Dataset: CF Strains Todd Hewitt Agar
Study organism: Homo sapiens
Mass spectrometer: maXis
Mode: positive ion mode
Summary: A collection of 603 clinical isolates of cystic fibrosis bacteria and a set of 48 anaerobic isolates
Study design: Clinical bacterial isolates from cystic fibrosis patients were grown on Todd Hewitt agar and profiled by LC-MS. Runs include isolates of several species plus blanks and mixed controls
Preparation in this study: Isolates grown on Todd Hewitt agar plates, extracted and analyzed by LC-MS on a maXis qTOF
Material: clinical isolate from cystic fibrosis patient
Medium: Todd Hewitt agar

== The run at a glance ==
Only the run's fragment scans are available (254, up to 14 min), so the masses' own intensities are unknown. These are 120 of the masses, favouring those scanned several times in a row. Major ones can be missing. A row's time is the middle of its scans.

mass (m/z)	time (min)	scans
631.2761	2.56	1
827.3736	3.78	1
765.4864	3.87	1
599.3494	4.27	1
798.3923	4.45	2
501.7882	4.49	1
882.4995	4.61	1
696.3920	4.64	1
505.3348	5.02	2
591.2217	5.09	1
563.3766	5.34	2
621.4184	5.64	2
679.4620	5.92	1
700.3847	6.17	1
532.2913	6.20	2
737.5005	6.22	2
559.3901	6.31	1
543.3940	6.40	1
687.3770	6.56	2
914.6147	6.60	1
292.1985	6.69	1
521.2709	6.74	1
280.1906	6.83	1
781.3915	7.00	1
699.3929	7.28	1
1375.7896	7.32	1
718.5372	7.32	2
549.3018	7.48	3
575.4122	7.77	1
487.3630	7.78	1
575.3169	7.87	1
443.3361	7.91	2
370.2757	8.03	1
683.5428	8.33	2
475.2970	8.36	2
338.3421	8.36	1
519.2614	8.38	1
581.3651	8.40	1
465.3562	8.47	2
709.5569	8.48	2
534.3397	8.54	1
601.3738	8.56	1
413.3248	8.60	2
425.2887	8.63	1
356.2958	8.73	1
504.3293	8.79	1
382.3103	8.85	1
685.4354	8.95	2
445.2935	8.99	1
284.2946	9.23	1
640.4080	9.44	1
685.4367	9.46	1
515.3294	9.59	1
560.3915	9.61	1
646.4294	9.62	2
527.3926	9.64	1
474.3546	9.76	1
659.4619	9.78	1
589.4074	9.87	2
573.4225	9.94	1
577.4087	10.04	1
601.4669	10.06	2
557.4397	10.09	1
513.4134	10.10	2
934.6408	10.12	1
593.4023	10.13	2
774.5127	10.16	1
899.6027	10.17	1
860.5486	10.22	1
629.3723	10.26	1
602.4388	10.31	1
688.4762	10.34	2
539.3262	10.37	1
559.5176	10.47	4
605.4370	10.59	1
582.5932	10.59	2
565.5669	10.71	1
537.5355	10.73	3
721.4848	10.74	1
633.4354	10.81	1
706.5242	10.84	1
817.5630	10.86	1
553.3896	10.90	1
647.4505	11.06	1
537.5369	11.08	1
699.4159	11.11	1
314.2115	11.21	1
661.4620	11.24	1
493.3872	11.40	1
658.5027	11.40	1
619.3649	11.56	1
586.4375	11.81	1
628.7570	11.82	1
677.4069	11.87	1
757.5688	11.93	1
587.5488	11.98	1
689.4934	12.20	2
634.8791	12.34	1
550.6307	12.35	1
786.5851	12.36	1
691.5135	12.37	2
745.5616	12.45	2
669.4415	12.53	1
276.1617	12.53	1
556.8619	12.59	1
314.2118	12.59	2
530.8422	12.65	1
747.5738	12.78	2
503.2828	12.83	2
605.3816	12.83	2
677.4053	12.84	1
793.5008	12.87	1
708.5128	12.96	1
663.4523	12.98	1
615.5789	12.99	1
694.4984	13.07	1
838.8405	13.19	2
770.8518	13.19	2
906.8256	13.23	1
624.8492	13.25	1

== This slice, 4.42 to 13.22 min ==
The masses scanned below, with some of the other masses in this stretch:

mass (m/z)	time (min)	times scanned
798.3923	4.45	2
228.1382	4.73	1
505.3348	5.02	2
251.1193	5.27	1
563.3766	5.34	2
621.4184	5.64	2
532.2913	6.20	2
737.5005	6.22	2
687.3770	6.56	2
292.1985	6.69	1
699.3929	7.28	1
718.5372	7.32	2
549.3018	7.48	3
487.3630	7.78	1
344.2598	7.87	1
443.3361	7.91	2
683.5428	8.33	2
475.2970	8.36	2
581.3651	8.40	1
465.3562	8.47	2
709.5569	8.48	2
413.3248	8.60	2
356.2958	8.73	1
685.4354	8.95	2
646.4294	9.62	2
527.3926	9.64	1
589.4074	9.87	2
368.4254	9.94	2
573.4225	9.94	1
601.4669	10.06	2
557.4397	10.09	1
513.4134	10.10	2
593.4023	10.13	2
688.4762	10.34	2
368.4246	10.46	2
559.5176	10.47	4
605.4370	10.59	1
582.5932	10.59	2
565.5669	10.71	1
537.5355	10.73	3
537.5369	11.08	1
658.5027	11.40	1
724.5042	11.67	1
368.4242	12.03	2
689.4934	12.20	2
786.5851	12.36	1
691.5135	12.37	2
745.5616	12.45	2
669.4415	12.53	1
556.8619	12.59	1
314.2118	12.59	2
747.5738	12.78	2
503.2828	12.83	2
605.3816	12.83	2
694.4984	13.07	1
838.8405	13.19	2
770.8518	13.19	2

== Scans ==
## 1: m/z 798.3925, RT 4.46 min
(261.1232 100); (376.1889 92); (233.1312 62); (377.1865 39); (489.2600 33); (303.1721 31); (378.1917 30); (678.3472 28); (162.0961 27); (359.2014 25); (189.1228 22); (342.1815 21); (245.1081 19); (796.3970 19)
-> C40H56N5O12+; most likely C40H55N5O12 as [M+H]+. No structure assigned. A better scan would help confirm this.
Annotated peaks:
- 189.1228 C8H17N2O3+
- 233.1312 C18H17+
- 261.1232 C14H17N2O3+
- 303.1721 C22H23O+

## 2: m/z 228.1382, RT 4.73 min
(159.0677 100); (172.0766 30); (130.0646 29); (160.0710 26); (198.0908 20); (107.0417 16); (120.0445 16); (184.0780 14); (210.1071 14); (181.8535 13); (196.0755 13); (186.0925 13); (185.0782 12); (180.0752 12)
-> C15H18NO+; most likely C15H17NO as [M+H]+. No structure assigned. Some main peaks are unassigned, so the spectrum may be mixed.

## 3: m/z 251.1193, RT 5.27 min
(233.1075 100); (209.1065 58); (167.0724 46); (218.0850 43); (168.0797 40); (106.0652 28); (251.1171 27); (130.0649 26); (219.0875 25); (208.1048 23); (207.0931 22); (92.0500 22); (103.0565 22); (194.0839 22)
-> Ion formula probably C16H15N2O+.
Annotated peaks:
- 92.0500 C6H6N+ (C10H9NO lost)
- 106.0652 C7H8N+ (C9H7NO lost)
- 130.0649 C9H8N+ (C7H7NO lost)
- 168.0797 C12H10N+ (C4H5NO lost)
- 209.1065 C14H13N2+ (C2H2O lost)
- 233.1075 C16H13N2+ (H2O lost)
- 251.1171 C16H15N2O+ (precursor)

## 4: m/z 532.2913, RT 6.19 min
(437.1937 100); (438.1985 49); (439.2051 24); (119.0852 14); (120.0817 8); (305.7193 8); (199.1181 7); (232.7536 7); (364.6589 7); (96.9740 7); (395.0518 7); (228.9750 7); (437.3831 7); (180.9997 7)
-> Low-mass fragments fit 119.0852 C9H11+.

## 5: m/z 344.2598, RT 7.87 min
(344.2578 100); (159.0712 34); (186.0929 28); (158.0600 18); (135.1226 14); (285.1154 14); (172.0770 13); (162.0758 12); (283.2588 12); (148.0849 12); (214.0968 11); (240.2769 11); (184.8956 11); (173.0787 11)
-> Ion formula probably C22H34NO2+.

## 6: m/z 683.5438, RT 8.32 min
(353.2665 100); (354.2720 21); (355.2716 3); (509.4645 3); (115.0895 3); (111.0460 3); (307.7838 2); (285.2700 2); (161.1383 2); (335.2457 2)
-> Composition C38H76NaO8+; not identified further. A better scan would help confirm this.

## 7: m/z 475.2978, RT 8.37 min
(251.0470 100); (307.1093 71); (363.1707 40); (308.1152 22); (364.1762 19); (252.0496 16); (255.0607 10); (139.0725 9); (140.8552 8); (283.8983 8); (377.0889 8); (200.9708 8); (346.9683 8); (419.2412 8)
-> Ion formula probably C28H44O4P+. A better scan would help confirm this.
Candidates for C28H43O4P [M+H]+, with the chance of each:
- CC(C)(C)CC(C)(C)c1ccc(OP(=O)(O)Oc2ccc(C(C)(C)CC(C)(C)C)cc2)cc1: 0.21
- bis(4-tert-butylphenyl) 2-ethylhexyl phosphate, CCCCC(CC)COP(=O)(Oc1ccc(C(C)(C)C)cc1)Oc1ccc(C(C)(C)C)cc1: 0.07
- bis(2,4-ditert-butylphenyl) hydrogen phosphate, CC(C)(C)c1ccc(OP(=O)(O)Oc2ccc(C(C)(C)C)cc2C(C)(C)C)c(C(C)(C)C)c1: 0.06
- bis(4-octylphenyl) hydrogen phosphate, CCCCCCCCc1ccc(OP(=O)(O)Oc2ccc(CCCCCCCC)cc2)cc1: 0.04
- 2-hexyldecyl diphenyl phosphate, CCCCCCCCC(CCCCCC)COP(=O)(Oc1ccccc1)Oc1ccccc1: 0.03
- none of these: 0.59
Annotated peaks:
- 307.1093 C16H20O4P+ (C12H24 lost)
- 363.1707 C20H28O4P+ (C8H16 lost)

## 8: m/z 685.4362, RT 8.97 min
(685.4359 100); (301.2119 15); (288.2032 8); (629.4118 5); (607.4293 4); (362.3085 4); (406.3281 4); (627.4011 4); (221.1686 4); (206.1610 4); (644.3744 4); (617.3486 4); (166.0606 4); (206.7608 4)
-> Ion formula probably C42H63NaO4P+. Another ion of the same compound would help confirm this.

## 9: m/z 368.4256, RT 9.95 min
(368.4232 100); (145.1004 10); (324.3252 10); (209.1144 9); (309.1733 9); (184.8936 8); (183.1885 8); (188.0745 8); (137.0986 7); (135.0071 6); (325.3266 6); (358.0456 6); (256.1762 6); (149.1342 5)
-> Ion formula probably C25H54N+. A better scan would help confirm this.

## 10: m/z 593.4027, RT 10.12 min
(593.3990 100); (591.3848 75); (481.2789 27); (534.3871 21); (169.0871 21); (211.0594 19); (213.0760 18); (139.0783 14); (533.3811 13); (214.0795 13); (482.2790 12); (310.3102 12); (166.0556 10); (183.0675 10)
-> C32H58NaO8+; most likely C32H58O8 as [M+Na]+. No structure assigned.

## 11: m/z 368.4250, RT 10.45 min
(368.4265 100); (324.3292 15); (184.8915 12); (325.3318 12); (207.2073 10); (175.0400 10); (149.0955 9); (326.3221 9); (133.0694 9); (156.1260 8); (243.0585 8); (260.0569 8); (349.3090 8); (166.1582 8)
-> Ion formula probably C25H54N+. A better scan would help confirm this.

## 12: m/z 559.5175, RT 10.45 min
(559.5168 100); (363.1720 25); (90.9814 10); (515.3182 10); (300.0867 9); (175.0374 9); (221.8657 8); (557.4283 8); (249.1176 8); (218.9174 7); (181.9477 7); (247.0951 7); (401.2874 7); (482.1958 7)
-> Ion formula probably C34H68N2NaO2+. Another ion of the same compound would help confirm this.

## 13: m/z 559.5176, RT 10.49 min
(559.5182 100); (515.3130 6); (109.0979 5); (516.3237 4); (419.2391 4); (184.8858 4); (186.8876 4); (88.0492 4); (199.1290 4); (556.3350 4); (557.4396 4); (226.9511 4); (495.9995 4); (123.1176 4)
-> Ion formula probably C34H68N2NaO2+. Another ion of the same compound would help confirm this.

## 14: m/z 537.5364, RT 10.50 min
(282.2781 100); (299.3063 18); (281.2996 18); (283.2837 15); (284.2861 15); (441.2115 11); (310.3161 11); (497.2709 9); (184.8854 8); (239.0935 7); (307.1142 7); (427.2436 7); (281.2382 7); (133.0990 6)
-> Ion formula probably C34H69N2O2+.
Candidates for C34H68N2O2 [M+H]+, with the chance of each:
- N-[2-(hexadecanoylamino)ethyl]hexadecanamide, CCCCCCCCCCCCCCCC(=O)NCCNC(=O)CCCCCCCCCCCCCCC: 0.38
- none of these: 0.62
Annotated peaks:
- 282.2781 C18H36NO+
- 299.3063 C18H39N2O+

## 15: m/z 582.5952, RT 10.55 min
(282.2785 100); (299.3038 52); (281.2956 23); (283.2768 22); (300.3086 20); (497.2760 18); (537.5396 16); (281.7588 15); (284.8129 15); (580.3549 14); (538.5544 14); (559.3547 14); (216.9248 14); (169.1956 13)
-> Composition C36H76N3O2+; not identified further. Another ion of the same compound would help confirm this. Some main peaks are unassigned, so the spectrum may be mixed.

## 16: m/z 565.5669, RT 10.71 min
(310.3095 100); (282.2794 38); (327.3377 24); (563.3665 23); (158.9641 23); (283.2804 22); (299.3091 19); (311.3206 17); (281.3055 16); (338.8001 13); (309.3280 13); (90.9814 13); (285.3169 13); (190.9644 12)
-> Ion formula probably C36H73N2O2+.

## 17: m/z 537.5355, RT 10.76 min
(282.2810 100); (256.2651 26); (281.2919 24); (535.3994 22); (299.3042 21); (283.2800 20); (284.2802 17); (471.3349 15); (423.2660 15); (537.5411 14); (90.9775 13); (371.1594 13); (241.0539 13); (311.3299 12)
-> Ion formula probably C34H69N2O2+.

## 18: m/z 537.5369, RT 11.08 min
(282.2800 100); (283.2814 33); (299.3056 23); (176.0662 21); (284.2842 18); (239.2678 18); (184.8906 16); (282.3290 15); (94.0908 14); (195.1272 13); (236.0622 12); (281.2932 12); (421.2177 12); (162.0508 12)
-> Ion formula probably C34H69N2O2+.

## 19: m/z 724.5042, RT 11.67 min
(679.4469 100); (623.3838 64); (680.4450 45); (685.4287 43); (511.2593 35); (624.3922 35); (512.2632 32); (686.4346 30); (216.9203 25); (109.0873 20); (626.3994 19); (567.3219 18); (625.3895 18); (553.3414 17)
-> Neutral losses: C2H7N to 679.4469.

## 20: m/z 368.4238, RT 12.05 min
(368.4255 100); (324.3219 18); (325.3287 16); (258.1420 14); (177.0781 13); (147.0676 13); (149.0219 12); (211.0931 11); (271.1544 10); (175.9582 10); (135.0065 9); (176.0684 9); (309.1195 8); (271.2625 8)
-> Ion formula probably C25H54N+. A better scan would help confirm this. Some main peaks are unassigned, so the spectrum may be mixed.

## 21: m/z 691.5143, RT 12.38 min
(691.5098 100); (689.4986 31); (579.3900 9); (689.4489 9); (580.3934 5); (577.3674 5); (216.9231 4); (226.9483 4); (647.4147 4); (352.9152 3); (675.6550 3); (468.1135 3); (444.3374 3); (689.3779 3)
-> Ion formula probably C39H72NaO8+. Another ion of the same compound would help confirm this.

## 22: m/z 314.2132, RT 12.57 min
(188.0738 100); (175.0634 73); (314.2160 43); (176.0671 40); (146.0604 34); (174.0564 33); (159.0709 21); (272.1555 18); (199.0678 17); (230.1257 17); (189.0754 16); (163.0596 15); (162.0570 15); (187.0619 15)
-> Ion formula probably C20H28NO2+. Some main peaks are unassigned, so the spectrum may be mixed.

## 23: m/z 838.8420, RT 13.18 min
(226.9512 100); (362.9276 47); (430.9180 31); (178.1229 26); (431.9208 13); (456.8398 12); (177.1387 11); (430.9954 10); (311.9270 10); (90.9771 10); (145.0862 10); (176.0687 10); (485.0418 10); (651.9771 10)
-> Reads as salt cluster ion. A better scan would help confirm this.

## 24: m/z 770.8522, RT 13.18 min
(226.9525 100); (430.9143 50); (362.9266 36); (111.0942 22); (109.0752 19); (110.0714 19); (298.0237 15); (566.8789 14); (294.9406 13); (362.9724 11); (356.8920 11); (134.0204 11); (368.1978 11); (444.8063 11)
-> Reads as salt cluster ion. A better scan would help confirm this.

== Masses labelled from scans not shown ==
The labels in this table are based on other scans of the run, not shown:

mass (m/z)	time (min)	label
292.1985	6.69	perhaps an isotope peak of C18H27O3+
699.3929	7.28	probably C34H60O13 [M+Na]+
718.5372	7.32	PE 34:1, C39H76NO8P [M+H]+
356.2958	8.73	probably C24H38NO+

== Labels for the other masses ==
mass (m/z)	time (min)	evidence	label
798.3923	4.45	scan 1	probably C40H55N5O12 [M+H]+
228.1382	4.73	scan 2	probably C15H17NO [M+H]+ (the spectrum may be mixed)
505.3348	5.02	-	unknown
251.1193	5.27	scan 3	tentatively C16H15N2O+
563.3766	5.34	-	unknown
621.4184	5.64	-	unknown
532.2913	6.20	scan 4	unknown
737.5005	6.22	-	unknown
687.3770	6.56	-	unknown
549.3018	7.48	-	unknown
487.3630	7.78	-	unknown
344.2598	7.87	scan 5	tentatively C22H34NO2+
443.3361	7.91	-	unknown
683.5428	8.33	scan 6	probably C38H76NaO8+
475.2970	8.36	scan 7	tentatively C28H44O4P+
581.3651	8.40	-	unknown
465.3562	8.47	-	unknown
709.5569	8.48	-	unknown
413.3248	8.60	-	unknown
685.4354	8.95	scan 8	tentatively C42H63NaO4P+
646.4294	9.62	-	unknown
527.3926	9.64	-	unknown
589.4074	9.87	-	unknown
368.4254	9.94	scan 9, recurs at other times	tentatively C25H54N+ (perhaps background, or a peak's tail)
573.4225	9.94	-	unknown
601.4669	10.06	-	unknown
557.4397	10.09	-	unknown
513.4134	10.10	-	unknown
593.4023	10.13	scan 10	probably C32H58O8 [M+Na]+
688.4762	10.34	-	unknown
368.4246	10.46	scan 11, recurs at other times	tentatively C25H54N+ (perhaps background, or a peak's tail)
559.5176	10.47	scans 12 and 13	tentatively C34H68N2NaO2+
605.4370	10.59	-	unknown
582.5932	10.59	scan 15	probably C36H76N3O2+ (the spectrum may be mixed)
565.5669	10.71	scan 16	tentatively C36H73N2O2+
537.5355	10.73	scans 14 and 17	tentatively C34H69N2O2+
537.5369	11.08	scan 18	tentatively C34H69N2O2+
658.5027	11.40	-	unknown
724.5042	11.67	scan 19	unknown
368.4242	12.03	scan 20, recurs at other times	tentatively C25H54N+ (the spectrum may be mixed) (perhaps background, or a peak's tail)
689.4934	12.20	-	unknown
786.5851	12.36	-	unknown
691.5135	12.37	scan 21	tentatively C39H72NaO8+
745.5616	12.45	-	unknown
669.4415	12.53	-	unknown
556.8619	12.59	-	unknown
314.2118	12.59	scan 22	tentatively C20H28NO2+ (the spectrum may be mixed)
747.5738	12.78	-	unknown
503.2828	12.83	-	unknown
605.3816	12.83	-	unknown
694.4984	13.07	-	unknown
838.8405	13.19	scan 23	probably a salt cluster ion
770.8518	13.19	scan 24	probably a salt cluster ion